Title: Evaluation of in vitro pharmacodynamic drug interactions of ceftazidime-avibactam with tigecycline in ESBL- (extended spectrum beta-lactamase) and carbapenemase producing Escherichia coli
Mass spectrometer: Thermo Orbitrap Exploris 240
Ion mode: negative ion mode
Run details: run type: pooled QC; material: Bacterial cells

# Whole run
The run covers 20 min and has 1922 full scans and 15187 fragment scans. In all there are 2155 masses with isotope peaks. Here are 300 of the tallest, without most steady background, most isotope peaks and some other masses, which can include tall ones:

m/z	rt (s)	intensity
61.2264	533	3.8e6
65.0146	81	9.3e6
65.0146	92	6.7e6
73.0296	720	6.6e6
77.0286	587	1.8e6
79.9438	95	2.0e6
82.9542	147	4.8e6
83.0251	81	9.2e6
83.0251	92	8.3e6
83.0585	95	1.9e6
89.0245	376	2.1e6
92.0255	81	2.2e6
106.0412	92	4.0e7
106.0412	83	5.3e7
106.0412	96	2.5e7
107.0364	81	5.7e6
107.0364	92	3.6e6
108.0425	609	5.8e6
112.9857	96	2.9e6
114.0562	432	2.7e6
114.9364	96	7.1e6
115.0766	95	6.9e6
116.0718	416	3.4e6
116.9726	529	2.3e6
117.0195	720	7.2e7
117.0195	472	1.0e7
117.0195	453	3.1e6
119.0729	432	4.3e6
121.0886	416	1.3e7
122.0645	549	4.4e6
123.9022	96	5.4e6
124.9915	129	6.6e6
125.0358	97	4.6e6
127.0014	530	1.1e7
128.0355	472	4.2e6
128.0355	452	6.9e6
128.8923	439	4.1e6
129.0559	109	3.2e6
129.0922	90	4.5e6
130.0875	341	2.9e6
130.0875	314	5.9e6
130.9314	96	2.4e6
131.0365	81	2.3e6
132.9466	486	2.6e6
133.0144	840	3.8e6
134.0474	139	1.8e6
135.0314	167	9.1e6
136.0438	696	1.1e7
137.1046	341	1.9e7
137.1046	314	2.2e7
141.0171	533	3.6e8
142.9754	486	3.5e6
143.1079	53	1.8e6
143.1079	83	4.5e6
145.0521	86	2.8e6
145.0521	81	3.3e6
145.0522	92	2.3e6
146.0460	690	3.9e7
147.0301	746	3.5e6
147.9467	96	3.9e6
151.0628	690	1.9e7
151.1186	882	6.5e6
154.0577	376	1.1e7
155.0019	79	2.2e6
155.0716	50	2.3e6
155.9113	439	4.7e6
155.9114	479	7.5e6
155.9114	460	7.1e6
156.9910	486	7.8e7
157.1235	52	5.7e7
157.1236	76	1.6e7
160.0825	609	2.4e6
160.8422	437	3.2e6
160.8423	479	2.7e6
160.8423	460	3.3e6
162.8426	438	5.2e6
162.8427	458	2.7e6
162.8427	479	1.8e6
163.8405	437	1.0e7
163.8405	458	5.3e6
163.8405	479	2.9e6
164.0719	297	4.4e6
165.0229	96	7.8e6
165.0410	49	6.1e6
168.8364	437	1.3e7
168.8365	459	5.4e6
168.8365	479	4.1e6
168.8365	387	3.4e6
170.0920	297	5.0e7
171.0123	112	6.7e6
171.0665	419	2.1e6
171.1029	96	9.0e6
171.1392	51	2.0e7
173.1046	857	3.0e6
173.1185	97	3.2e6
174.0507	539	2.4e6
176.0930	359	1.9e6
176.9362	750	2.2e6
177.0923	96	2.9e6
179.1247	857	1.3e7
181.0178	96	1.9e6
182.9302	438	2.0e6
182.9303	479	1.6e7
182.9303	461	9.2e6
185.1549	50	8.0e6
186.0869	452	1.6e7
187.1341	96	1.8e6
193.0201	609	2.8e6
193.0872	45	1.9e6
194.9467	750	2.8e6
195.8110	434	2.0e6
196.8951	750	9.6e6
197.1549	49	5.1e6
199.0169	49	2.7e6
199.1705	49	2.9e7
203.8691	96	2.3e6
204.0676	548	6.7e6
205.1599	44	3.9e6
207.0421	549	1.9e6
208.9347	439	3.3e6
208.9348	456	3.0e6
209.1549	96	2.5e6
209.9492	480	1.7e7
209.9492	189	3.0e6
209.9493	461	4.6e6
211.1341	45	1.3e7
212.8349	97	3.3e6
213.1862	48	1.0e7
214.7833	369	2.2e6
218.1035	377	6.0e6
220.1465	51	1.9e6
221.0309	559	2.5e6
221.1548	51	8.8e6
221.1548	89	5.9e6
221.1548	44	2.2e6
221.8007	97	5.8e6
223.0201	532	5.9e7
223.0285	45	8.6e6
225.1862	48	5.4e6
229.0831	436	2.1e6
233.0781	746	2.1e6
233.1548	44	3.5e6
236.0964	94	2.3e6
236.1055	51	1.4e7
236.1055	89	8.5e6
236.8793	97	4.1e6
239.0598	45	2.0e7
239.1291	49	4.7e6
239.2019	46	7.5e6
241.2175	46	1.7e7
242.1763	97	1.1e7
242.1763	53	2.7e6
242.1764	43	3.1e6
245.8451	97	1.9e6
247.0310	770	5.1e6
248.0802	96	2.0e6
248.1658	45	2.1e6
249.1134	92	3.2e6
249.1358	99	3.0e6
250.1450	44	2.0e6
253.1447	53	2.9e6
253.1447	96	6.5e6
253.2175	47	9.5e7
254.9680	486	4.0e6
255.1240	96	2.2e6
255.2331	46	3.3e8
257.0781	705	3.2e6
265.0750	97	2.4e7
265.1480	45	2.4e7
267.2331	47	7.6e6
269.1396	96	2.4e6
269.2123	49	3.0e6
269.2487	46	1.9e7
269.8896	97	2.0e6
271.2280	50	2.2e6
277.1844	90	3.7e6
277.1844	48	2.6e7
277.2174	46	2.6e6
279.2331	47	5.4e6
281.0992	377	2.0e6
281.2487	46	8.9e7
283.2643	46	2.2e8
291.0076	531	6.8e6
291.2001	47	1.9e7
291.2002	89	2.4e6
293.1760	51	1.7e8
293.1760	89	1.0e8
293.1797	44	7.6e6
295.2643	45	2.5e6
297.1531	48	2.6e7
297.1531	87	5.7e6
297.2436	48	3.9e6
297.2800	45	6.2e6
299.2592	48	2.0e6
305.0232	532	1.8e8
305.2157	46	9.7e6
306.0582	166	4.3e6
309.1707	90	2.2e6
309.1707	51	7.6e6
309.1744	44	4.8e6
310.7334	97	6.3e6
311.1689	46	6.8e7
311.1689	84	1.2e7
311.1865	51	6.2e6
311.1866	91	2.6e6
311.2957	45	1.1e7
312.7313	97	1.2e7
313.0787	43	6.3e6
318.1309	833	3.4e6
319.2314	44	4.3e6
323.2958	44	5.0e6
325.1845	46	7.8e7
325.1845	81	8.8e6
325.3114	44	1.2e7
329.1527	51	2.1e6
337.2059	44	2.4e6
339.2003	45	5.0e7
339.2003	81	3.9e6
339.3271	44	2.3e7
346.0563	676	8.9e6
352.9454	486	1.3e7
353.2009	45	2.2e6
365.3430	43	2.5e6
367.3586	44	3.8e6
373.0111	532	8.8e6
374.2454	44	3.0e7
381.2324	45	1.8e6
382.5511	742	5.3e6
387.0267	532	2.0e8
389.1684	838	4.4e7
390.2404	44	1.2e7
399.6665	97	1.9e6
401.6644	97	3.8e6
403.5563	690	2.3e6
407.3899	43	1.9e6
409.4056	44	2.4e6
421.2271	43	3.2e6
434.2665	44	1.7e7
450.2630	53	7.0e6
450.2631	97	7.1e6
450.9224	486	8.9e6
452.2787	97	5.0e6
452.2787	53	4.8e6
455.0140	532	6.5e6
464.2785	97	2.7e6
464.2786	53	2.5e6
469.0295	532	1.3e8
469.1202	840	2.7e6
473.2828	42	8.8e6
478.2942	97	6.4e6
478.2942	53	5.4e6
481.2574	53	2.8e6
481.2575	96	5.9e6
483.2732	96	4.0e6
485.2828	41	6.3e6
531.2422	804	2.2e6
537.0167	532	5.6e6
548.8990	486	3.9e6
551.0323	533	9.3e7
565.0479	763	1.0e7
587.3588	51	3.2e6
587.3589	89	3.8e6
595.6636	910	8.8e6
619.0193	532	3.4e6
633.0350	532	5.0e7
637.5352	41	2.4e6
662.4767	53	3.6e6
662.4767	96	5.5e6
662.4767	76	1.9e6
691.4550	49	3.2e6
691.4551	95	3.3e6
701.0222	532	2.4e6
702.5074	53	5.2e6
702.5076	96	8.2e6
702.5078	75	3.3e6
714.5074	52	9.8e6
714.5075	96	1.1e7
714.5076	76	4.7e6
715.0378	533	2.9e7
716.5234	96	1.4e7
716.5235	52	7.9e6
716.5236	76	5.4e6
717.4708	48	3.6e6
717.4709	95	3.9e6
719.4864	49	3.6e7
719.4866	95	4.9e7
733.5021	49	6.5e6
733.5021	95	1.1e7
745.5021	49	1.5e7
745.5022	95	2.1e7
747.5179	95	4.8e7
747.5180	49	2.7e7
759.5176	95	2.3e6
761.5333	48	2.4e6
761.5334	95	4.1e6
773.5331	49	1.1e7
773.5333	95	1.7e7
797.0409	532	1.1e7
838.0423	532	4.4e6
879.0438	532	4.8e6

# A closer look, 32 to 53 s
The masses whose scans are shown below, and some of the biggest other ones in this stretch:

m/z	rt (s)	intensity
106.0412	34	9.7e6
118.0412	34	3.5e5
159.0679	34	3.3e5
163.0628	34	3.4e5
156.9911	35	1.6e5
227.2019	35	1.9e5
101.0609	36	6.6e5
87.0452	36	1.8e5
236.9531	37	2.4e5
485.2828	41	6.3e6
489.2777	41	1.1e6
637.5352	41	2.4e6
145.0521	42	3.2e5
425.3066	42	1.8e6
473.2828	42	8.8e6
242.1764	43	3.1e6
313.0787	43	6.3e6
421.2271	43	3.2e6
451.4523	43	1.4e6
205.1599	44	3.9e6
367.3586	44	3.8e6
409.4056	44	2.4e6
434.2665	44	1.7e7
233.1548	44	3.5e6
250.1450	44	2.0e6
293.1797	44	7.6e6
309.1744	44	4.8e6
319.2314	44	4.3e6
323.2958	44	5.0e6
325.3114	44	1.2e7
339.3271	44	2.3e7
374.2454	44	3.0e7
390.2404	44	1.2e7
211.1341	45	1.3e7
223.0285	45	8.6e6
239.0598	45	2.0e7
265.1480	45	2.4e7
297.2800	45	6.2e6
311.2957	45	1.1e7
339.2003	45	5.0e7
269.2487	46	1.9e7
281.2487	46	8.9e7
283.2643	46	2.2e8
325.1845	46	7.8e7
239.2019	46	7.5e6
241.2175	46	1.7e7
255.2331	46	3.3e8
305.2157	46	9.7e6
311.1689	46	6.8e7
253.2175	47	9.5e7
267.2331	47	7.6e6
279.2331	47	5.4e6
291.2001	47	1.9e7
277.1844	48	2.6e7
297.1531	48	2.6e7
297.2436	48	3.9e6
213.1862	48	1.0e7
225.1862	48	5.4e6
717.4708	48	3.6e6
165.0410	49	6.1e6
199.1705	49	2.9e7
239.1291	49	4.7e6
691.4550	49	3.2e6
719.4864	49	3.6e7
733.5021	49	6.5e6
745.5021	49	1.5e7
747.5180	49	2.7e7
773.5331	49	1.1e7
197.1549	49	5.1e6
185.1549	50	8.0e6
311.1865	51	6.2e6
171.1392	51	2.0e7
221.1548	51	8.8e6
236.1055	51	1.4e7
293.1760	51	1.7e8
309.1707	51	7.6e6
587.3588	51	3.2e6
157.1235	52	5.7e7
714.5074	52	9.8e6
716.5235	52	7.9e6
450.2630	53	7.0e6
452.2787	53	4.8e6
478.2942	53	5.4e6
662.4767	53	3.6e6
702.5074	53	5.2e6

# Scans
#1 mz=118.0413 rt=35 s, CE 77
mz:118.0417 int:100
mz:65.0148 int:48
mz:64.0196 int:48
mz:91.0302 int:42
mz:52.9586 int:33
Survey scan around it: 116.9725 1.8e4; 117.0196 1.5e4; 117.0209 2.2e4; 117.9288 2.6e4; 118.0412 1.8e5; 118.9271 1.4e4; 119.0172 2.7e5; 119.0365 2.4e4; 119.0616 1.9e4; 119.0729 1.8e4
Likely formula C6H5N3 ([M-H]-, ion C6H4N3-). (p = 0.97).
Ranked candidates for C6H5N3 [M-H]-:
  0.36 1H-imidazo[4,5-b]pyridine, c1cnc2nc[nH]c2c1
  0.05 2-(1H-imidazol-2-yl)prop-2-enenitrile, C=C(C#N)c1ncc[nH]1
  0.59 something else
Fragment ions:
  118.0417 = C6H4N3- (precursor)
  91.0302 = C5H3N2- (HCN lost)
  65.0148 = C3HN2- (C3H3N lost)
  64.0196 = C4H2N- (C2H2N2 lost)

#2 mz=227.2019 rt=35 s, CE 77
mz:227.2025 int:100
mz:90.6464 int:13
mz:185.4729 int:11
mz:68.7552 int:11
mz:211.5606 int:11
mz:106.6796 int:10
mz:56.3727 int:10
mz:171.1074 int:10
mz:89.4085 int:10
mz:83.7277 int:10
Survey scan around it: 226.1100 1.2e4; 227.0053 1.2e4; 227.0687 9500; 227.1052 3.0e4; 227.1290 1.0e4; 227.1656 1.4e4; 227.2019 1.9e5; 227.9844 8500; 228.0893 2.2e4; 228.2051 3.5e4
Best ion formula, uncertain: C14H27O2-. A better scan would help confirm this.

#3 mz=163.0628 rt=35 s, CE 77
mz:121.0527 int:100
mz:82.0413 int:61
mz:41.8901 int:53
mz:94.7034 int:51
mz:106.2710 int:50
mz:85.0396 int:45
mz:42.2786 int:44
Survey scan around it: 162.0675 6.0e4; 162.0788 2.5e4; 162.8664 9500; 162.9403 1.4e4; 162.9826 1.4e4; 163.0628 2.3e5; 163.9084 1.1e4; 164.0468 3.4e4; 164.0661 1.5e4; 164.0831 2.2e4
Likely formula C7H8N4O ([M-H]-, ion C7H7N4O-).

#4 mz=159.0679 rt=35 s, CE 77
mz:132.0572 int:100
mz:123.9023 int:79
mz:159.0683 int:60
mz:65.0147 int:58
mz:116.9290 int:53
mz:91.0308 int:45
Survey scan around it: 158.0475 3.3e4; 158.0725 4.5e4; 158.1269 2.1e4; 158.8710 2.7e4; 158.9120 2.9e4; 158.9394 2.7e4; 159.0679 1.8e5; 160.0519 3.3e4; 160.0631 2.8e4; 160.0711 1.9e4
Best ion formula, uncertain: C8H7N4-. (p = 0.66).
Fragment ions:
  159.0683 = C8H7N4- (precursor)
  132.0572 = C7H6N3- (HCN lost)
  91.0308 = C5H3N2- (C3H4N2 lost)
  65.0147 = C3HN2- (C5H6N2 lost)

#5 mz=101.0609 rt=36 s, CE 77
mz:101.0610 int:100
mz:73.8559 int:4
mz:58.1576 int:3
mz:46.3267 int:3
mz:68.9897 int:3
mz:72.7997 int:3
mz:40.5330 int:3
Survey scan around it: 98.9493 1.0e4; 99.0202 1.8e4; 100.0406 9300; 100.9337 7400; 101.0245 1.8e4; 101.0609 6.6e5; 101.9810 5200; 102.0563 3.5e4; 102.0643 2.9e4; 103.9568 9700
Best ion formula, uncertain: C5H9O2-. A better scan would help confirm this.

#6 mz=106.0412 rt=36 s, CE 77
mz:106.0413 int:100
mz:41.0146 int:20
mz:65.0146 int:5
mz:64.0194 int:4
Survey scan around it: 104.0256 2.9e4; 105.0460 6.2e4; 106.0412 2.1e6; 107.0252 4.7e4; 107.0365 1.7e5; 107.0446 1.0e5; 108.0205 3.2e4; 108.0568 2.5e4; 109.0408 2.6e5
Ion formula C5H4N3-; adduct and structure open. (p = 1.00).
Fragment ions:
  106.0413 = C5H4N3- (precursor)
  65.0146 = C3HN2- (C2H3N lost)
  64.0194 = C4H2N- (CH2N2 lost)

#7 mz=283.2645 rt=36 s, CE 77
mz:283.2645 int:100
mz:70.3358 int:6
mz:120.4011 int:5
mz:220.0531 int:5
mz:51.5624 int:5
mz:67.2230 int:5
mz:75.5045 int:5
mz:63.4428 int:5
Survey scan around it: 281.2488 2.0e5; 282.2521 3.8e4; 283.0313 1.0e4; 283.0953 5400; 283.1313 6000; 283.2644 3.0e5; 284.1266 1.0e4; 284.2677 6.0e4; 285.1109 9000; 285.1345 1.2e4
Ion formula C18H35O2-; adduct and structure open. A better scan would help confirm this.

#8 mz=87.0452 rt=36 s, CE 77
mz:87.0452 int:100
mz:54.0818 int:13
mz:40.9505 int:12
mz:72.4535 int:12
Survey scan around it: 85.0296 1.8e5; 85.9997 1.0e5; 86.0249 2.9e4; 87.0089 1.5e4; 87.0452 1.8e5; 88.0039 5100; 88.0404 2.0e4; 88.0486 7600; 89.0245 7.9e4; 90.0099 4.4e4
Ion formula C4H7O2-; adduct and structure open. A better scan would help confirm this.

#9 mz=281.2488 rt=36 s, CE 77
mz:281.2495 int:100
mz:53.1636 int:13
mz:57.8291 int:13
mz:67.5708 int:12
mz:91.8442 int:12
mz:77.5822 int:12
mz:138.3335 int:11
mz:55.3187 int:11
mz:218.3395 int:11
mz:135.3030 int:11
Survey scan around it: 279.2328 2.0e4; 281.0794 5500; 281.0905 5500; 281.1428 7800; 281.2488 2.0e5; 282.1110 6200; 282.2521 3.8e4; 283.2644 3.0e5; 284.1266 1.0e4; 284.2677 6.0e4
Ion formula C18H33O2-; adduct and structure open. A better scan would help confirm this. Much of the strong signal is not assigned to this ion.

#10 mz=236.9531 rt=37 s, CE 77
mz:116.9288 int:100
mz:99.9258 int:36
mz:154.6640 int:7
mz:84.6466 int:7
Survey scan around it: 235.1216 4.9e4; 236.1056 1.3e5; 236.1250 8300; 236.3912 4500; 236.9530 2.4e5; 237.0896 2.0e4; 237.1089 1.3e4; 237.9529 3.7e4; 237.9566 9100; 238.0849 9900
Reads as inorganic or metal-containing ion. A better scan would help confirm this. (p = 0.78)

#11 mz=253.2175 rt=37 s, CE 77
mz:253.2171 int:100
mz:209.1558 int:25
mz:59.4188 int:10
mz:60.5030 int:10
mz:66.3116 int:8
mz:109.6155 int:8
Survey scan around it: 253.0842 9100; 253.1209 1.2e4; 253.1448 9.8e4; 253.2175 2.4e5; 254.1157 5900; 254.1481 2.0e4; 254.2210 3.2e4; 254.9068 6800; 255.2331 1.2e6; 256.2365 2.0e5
Ion formula C16H29O2-; adduct and structure open. A better scan would help confirm this.

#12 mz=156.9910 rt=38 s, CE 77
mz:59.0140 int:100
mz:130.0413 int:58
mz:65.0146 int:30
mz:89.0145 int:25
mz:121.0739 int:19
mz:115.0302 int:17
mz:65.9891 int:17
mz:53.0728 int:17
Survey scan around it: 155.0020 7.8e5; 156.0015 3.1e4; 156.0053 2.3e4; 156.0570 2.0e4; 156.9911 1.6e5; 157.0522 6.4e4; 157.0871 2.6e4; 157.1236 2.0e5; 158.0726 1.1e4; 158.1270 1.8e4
Precursor loses H3PO4 to 59.0140. No formula scored well. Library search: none. The spectrum may be mixed.

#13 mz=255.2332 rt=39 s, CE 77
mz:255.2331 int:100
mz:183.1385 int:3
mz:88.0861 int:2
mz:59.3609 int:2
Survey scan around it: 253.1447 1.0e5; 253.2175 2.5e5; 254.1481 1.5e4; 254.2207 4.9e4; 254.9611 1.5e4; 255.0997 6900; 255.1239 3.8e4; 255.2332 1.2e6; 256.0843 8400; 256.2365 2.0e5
Ion formula C16H31O2-; adduct and structure open. A better scan would help confirm this.

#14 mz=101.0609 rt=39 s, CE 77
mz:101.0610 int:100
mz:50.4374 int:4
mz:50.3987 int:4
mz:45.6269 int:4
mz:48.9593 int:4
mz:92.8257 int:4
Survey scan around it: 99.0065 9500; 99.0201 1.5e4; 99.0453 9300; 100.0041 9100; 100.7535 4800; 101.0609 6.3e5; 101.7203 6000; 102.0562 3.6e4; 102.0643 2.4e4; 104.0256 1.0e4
Ion formula C5H9O2-; adduct and structure open. A better scan would help confirm this.

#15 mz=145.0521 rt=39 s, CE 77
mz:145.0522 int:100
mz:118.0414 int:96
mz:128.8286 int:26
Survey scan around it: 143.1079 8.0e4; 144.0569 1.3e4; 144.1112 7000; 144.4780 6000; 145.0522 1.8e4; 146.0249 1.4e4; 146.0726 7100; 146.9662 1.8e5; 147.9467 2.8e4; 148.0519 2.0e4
Ion formula C7H5N4-; adduct and structure open. A better scan would help confirm this. (p = 0.97).
Fragment ions:
  145.0522 = C7H5N4- (precursor)
  118.0414 = C6H4N3- (HCN lost)

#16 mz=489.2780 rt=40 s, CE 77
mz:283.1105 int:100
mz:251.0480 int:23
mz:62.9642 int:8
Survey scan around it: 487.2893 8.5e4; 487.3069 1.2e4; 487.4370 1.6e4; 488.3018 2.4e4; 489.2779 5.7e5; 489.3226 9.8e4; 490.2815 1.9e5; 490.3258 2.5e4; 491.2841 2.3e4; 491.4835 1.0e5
Likely formula C28H43O5P ([M-H]-, ion C28H42O5P-). (p = 0.85).
Fragment ions:
  283.1105 = C14H20O4P-
  251.0480 = C12H12O4P-

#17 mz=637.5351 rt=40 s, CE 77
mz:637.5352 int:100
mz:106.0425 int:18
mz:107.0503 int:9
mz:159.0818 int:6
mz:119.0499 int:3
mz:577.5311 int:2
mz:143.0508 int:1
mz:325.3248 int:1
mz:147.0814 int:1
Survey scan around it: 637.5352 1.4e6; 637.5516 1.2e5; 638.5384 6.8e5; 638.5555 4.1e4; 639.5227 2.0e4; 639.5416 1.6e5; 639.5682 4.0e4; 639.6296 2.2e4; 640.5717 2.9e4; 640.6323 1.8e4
Likely 2-octaprenylphenol, CC(C)=CCCC(C)=CCCC(C)=CCCC(C)=CCCC(C)=CCCC(C)=CCCC(C)=CCCC(C)=CCc1ccccc1O (C46H70O, [M-H]-). (p = 0.72). Class: Prenol lipids.
Ranked candidates for C46H70O [M-H]-:
  0.72 2-octaprenylphenol, CC(C)=CCCC(C)=CCCC(C)=CCCC(C)=CCCC(C)=CCCC(C)=CCCC(C)=CCCC(C)=CCc1ccccc1O
  0.28 something else
Fragment ions:
  637.5352 = C46H69O- (precursor)
  159.0818 = C11H11O- (piece *CC(C)=CCc1ccccc1O)
  147.0814 = C10H11O- (piece *C(C)=CCc1ccccc1O)
  143.0508 = C10H7O-
  119.0499 = C8H7O-
  107.0503 = C7H7O- (piece *Cc1ccccc1O)
  106.0425 = C7H6O-•

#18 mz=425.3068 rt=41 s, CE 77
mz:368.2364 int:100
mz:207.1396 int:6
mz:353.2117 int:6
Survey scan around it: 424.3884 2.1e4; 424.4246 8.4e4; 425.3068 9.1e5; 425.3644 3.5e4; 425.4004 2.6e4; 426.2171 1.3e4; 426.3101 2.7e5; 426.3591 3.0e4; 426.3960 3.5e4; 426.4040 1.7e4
Likely formula C28H42O3 ([M-H]-, ion C28H41O3-). (p = 0.81).
Ranked candidates for C28H42O3 [M-H]-:
  0.11 CC(C)(C)c1cc(O)cc(C(C)(C)C)c1Oc1c(C(C)(C)C)cc(O)cc1C(C)(C)C
  0.08 CC(C)(C)c1cc(Oc2cc(C(C)(C)C)c(O)c(C(C)(C)C)c2)cc(C(C)(C)C)c1O
  0.04 CC(C)(C)c1cc(Oc2cc(C(C)(C)C)c(O)cc2C(C)(C)C)c(C(C)(C)C)cc1O
  0.04 3,5-dibutyl-4-(2,6-dibutyl-4-hydroxyphenoxy)phenol, CCCCc1cc(O)cc(CCCC)c1Oc1c(CCCC)cc(O)cc1CCCC
  0.73 something else
Fragment ions:
  368.2364 = C24H32O3-•
  353.2117 = C23H29O3- (C5H12 lost)
  207.1396 = C13H19O2-

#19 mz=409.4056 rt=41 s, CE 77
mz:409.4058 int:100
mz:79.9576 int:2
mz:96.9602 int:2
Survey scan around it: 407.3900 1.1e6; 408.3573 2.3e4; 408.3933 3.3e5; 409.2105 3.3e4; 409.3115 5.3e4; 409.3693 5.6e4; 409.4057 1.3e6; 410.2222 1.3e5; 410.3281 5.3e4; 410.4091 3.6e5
Best ion formula, uncertain: C27H53O2-.

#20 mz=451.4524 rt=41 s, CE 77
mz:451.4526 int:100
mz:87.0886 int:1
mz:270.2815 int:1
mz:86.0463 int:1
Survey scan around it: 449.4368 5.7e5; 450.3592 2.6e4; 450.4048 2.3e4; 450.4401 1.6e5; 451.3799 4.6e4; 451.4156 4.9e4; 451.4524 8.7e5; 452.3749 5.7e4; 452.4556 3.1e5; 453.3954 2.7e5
Best ion formula, uncertain: C30H59O2-.

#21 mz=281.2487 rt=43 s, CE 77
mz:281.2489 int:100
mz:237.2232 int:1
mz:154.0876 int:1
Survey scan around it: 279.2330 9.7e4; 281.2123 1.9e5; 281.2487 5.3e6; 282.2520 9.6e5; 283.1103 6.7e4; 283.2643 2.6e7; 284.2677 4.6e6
Ion formula C18H33O2-; adduct and structure open. May be an in-source fragment. (p = 0.97).
Fragment ions:
  281.2489 = C18H33O2- (precursor)
  237.2232 = C16H29O- (C2H4O lost)

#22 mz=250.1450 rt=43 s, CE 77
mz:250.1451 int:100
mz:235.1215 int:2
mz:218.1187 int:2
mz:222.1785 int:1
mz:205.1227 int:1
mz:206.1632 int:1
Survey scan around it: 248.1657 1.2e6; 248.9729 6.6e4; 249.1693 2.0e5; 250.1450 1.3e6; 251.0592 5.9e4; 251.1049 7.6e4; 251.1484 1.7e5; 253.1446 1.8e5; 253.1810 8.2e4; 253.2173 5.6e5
Ion formula C14H20NO3-; adduct and structure open. (p = 1.00).
Fragment ions:
  250.1451 = C14H20NO3- (precursor)
  235.1215 = C13H17NO3-•
  218.1187 = C13H16NO2- (CH4O lost)
  205.1227 = C13H17O2- (CH3NO lost)

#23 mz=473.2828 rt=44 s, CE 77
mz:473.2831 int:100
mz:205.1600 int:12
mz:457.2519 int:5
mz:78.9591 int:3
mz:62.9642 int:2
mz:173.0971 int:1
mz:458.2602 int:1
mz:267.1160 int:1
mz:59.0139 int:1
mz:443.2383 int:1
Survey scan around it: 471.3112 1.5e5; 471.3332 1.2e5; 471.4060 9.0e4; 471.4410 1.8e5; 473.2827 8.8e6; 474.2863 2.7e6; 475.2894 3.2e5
Likely formula C28H43O4P ([M-H]-, ion C28H42O4P-). (p = 0.96).
Ranked candidates for C28H43O4P [M-H]-:
  0.46 bis(2,4-ditert-butylphenyl) hydrogen phosphate, CC(C)(C)c1ccc(OP(=O)(O)Oc2ccc(C(C)(C)C)cc2C(C)(C)C)c(C(C)(C)C)c1
  0.09 bis(3,5-ditert-butyl-4-hydroxyphenyl)phosphinic acid, CC(C)(C)c1cc(P(=O)(O)c2cc(C(C)(C)C)c(O)c(C(C)(C)C)c2)cc(C(C)(C)C)c1O
  0.06 CC(C)(C)CC(C)(C)c1ccc(OP(=O)(O)Oc2ccc(C(C)(C)CC(C)(C)C)cc2)cc1
  0.03 bis(3,5-ditert-butylphenyl) hydrogen phosphate, CC(C)(C)c1cc(OP(=O)(O)Oc2cc(C(C)(C)C)cc(C(C)(C)C)c2)cc(C(C)(C)C)c1
  0.36 something else
Fragment ions:
  473.2831 = C28H42O4P- (precursor)
  458.2602 = C27H39O4P-•
  457.2519 = C27H38O4P- (CH4 lost)
  267.1160 = C14H20O3P-
  205.1600 = C14H21O-
  173.0971 = C12H13O-
  78.9591 = O3P-

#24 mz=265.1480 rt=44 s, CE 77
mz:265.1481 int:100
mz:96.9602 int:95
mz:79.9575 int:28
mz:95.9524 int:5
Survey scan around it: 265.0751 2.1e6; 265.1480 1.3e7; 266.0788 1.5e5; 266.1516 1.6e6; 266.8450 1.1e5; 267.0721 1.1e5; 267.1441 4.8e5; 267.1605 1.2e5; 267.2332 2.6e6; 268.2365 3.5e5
Dodecyl sulfate, CCCCCCCCCCCCOS(=O)(=O)O or a close isomer (C12H26O4S, [M-H]-). (p = 0.91).
Fragment ions:
  265.1481 = C12H25O4S- (precursor)
  96.9602 = HO4S-

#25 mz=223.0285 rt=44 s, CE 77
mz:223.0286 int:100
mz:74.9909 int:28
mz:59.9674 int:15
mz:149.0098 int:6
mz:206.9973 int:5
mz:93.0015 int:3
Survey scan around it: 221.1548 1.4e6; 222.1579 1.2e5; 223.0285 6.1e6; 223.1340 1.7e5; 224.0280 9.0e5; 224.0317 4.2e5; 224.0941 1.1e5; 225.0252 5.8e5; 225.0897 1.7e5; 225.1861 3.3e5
Precursor ion composition C7H11O6S-; no structure assigned.
Fragment ions:
  223.0286 = C7H11O6S- (precursor)
  206.9973 = C6H7O6S- (CH4 lost)
  149.0098 = C4H5O6- (C3H6S lost)
  93.0015 = C2H5O2S-
  74.9909 = C2H3OS-

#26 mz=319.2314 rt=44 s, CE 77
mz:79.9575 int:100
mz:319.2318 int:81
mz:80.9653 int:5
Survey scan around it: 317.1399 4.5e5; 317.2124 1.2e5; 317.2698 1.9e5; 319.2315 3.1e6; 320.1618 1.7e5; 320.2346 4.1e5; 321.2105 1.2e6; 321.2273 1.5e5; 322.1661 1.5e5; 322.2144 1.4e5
Likely formula C17H36O3S ([M-H]-, ion C17H35O3S-). (p = 0.97).
Ranked candidates for C17H36O3S [M-H]-:
  0.10 heptadecane-1-sulfonic acid, CCCCCCCCCCCCCCCCCS(=O)(=O)O
  0.90 something else
Fragment ions:
  319.2318 = C17H35O3S- (precursor)
  80.9653 = HO3S-

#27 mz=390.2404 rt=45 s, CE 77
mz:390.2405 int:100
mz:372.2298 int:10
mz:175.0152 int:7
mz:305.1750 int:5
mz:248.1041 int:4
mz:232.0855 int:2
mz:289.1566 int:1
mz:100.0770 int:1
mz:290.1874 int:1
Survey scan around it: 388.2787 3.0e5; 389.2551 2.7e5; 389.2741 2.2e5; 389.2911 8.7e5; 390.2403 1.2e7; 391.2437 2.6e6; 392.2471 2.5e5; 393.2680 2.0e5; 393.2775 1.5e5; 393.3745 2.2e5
Likely formula C21H33N3O4 ([M-H]-, ion C21H32N3O4-). (p = 0.91).
Ranked candidates for C21H33N3O4 [M-H]-:
  0.14 CC(C)(C)C(=O)Nc1cc(NC(=O)C(C)(C)C)c(O)c(NC(=O)C(C)(C)C)c1 (in silico)
  0.06 CC(C)(C)NC(=O)c1cc(NC(=O)C(C)(C)C)c(O)c(NC(=O)C(C)(C)C)c1
  0.03 CC(C)(C)NC(=O)c1cc(NC(=O)C(C)(C)C)cc(NC(=O)C(C)(C)C)c1O
  0.77 something else
Fragment ions:
  390.2405 = C21H32N3O4- (precursor)
  372.2298 = C21H30N3O3- (H2O lost)
  305.1750 = C16H23N3O3-•
  290.1874 = C16H24N3O2-
  289.1566 = C16H21N2O3-
  248.1041 = C12H14N3O3-
  232.0855 = C12H12N2O3-•
  100.0770 = C5H10NO-

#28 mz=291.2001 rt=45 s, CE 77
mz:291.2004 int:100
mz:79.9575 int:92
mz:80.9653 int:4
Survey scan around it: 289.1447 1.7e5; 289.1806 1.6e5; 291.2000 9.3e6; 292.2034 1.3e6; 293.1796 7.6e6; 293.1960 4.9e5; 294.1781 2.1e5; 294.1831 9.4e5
Likely formula C15H32O3S ([M-H]-, ion C15H31O3S-). (p = 0.97). Class: Organic sulfonic acids and derivatives.
Fragment ions:
  291.2004 = C15H31O3S- (precursor)
  80.9653 = HO3S-

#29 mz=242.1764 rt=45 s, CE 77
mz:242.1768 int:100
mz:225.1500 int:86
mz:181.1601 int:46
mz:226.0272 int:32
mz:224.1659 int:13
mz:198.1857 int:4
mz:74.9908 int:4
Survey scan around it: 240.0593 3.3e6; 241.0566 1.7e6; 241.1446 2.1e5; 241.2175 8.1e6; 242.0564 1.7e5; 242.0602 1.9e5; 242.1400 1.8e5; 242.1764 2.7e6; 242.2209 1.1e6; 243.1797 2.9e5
Likely formula C13H25NO3 ([M-H]-, ion C13H24NO3-). (p = 0.97).
Ranked candidates for C13H25NO3 [M-H]-:
  0.17 13-amino-13-oxotridecanoic acid, NC(=O)CCCCCCCCCCCC(=O)O (in silico)
  0.83 something else
Fragment ions:
  242.1768 = C13H24NO3- (precursor)
  225.1500 = C13H21O3- (NH3 lost)
  224.1659 = C13H22NO2- (H2O lost)
  198.1857 = C12H24NO- (CO2 lost)
  181.1601 = C12H21O- (CH3NO2 lost)

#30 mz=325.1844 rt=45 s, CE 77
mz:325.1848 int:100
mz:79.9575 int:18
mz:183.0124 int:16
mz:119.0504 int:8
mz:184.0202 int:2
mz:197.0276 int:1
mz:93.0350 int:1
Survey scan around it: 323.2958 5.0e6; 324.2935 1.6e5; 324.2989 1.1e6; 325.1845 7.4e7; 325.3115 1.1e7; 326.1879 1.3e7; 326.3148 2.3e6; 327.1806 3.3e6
Likely formula C18H30O3S ([M-H]-, ion C18H29O3S-). (p = 0.99).
Ranked candidates for C18H30O3S [M-H]-:
  0.14 4-dodecan-3-ylbenzenesulfonic acid, CCCCCCCCCC(CC)c1ccc(S(=O)(=O)O)cc1
  0.05 2-dodecan-3-ylbenzenesulfonic acid, CCCCCCCCCC(CC)c1ccccc1S(=O)(=O)O
  0.05 4-dodecan-2-ylbenzenesulfonic acid, CCCCCCCCCCC(C)c1ccc(S(=O)(=O)O)cc1
  0.76 something else
Fragment ions:
  325.1848 = C18H29O3S- (precursor)
  197.0276 = C9H9O3S-
  183.0124 = C8H7O3S-
  119.0504 = C8H7O-
  93.0350 = C6H5O-

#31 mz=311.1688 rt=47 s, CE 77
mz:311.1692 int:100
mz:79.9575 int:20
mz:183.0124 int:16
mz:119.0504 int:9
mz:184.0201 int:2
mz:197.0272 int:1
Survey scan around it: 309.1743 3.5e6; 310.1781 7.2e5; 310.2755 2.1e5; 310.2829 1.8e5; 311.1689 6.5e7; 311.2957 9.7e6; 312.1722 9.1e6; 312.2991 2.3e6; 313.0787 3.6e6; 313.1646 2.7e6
Likely formula C17H28O3S ([M-H]-, ion C17H27O3S-). (p = 1.00).
Ranked candidates for C17H28O3S [M-H]-:
  0.14 4-undecan-3-ylbenzenesulfonic acid, CCCCCCCCC(CC)c1ccc(S(=O)(=O)O)cc1
  0.08 4-undecan-2-ylbenzenesulfonic acid, CCCCCCCCCC(C)c1ccc(S(=O)(=O)O)cc1
  0.78 something else
Fragment ions:
  311.1692 = C17H27O3S- (precursor)
  197.0272 = C9H9O3S-
  184.0201 = C8H8O3S-•
  183.0124 = C8H7O3S-
  119.0504 = C8H7O-

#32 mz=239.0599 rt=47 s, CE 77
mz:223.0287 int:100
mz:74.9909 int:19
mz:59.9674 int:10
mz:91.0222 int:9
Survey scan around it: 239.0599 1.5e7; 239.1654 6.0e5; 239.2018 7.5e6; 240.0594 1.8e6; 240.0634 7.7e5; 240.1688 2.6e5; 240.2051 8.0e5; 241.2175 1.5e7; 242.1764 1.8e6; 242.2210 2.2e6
Candidate ion formulas, none certain: C8H15O6S- 0.82. If right, neutral C8H16O6S, [M-H]-. Assuming C8H15O6S-: peaks explained: 223.0287 C7H11O6S-, 91.0222 C3H7OS-, 74.9909 C2H3OS-. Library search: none.

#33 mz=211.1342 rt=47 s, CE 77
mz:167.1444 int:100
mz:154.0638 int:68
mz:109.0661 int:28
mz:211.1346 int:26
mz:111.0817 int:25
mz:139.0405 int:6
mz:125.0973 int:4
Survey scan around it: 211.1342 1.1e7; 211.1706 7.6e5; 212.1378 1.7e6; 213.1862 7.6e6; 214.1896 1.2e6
Likely formula C12H20O3 ([M-H]-, ion C12H19O3-). (p = 0.99).
Ranked candidates for C12H20O3 [M-H]-:
  0.06 2-tert-butyl-5,5-dimethyl-4-oxohex-2-enoic acid, CC(C)(C)C(=O)C=C(C(=O)O)C(C)(C)C
  0.06 3,3-bis(2-methylpropyl)oxolane-2,5-dione, CC(C)CC1(CC(C)C)CC(=O)OC1=O
  0.06 3,5-ditert-butyl-5-hydroxyfuran-2-one, CC(C)(C)C1=CC(O)(C(C)(C)C)OC1=O
  0.03 3,4-ditert-butyloxolane-2,5-dione, CC(C)(C)C1C(=O)OC(=O)C1C(C)(C)C
  0.79 something else
Fragment ions:
  211.1346 = C12H19O3- (precursor)
  167.1444 = C11H19O- (CO2 lost)
  154.0638 = C8H10O3-•
  139.0405 = C7H7O3- (C5H12 lost)
  125.0973 = C8H13O- (C4H6O2 lost)
  111.0817 = C7H11O-
  109.0661 = C7H9O-

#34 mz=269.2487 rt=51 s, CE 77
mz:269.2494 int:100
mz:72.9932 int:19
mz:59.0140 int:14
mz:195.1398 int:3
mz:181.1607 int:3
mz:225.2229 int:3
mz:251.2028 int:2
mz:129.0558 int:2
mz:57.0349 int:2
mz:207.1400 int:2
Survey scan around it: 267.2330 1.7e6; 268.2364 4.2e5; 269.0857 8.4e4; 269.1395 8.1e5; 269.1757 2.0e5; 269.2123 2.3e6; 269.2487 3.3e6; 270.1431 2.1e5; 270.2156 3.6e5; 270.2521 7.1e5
Ion formula C17H33O2-; adduct and structure open. May be an in-source fragment. The spectrum may be mixed.

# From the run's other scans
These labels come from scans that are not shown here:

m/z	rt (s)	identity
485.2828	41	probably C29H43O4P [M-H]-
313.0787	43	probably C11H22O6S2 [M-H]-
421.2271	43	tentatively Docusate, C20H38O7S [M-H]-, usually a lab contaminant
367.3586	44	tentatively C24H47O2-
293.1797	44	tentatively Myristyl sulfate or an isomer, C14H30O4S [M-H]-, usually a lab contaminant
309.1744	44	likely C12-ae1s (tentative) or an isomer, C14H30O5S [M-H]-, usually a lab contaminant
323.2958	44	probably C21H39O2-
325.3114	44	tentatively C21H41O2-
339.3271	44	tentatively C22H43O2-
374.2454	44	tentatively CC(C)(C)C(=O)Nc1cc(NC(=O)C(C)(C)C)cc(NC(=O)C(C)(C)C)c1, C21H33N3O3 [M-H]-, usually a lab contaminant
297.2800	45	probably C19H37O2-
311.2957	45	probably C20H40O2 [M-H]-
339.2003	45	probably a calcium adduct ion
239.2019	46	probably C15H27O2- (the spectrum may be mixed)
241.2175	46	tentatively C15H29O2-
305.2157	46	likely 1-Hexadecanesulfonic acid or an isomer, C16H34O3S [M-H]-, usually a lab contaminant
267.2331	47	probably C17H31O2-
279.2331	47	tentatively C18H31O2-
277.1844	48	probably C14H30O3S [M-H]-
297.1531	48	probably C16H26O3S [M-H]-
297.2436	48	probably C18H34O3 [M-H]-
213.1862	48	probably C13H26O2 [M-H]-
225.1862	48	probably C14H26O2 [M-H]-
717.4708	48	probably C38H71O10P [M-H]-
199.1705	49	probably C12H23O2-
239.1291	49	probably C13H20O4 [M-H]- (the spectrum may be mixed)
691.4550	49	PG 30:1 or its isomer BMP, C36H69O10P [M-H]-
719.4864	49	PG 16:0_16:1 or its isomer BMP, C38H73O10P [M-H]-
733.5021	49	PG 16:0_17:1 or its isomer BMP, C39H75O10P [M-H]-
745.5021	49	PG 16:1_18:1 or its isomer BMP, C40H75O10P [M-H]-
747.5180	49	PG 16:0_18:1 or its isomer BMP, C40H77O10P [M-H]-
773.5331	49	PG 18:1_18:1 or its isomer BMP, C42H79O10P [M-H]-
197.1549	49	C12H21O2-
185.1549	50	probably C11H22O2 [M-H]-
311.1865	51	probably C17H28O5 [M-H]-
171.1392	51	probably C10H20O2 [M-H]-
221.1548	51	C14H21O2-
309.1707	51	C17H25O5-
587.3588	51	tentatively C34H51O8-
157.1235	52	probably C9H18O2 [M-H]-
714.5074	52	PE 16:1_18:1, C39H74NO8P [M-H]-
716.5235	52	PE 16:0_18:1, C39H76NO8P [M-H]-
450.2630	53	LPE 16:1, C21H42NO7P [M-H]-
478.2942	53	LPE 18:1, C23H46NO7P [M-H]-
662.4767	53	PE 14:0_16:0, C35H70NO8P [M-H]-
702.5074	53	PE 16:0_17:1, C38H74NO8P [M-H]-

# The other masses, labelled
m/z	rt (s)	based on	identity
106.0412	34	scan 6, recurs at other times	C5H4N3- (perhaps background, or a peak's tail)
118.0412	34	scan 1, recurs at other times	probably C6H5N3 [M-H]- (perhaps background, or a peak's tail)
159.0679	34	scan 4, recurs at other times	tentatively C8H7N4- (perhaps background, or a peak's tail)
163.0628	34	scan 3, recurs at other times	probably C7H8N4O [M-H]- (perhaps background, or a peak's tail)
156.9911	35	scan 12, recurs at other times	unknown (perhaps background, or a peak's tail)
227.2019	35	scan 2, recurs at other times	tentatively C14H27O2- (perhaps background, or a peak's tail)
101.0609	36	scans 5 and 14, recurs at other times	tentatively C5H9O2- (perhaps background, or a peak's tail)
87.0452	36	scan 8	probably C4H7O2-
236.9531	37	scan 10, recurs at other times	probably an inorganic or metal-containing ion (perhaps background, or a peak's tail)
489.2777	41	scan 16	probably C28H43O5P [M-H]-
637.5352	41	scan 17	likely 2-octaprenylphenol, C46H70O [M-H]-
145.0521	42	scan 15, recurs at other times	probably C7H5N4- (perhaps background, or a peak's tail)
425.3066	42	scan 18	probably C28H42O3 [M-H]-
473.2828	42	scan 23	probably C28H43O4P [M-H]-
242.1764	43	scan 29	probably C13H25NO3 [M-H]-
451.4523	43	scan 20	tentatively C30H59O2-
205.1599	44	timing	probably an in-source fragment of the molecule that gives 473.2828 (C28H43O4P)
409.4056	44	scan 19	tentatively C27H53O2-
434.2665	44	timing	probably [M+CH3COO]- of the molecule that gives 374.2454 (C21H33N3O3), usually a lab contaminant
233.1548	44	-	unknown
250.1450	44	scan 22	C14H20NO3-
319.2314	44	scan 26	probably C17H36O3S [M-H]-
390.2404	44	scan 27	probably C21H33N3O4 [M-H]-
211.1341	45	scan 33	probably C12H20O3 [M-H]-
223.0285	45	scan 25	C7H11O6S-
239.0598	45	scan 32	unknown
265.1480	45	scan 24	Dodecyl sulfate or an isomer, C12H26O4S [M-H]-, usually a lab contaminant
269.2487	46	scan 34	probably C17H33O2- (the spectrum may be mixed)
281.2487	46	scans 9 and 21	probably C18H33O2- (the spectrum may be mixed)
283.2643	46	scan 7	probably C18H35O2-
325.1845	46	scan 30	probably C18H30O3S [M-H]-
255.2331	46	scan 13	probably C16H31O2-
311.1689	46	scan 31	probably C17H28O3S [M-H]-
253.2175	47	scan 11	probably C16H29O2-
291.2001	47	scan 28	probably C15H32O3S [M-H]-
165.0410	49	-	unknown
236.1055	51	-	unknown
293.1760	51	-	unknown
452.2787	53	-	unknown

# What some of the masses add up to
- At 42 s, 2 masses probably come from one molecule, C28H43O4P: 473.2828 [M-H]- and 205.1599 fragment.
- At 44 s, 2 masses probably come from one molecule, tentatively CC(C)(C)C(=O)Nc1cc(NC(=O)C(C)(C)C)cc(NC(=O)C(C)(C)C)c1 (C21H33N3O3), usually a lab contaminant: 374.2454 [M-H]- and 434.2665 [M+CH3COO]-.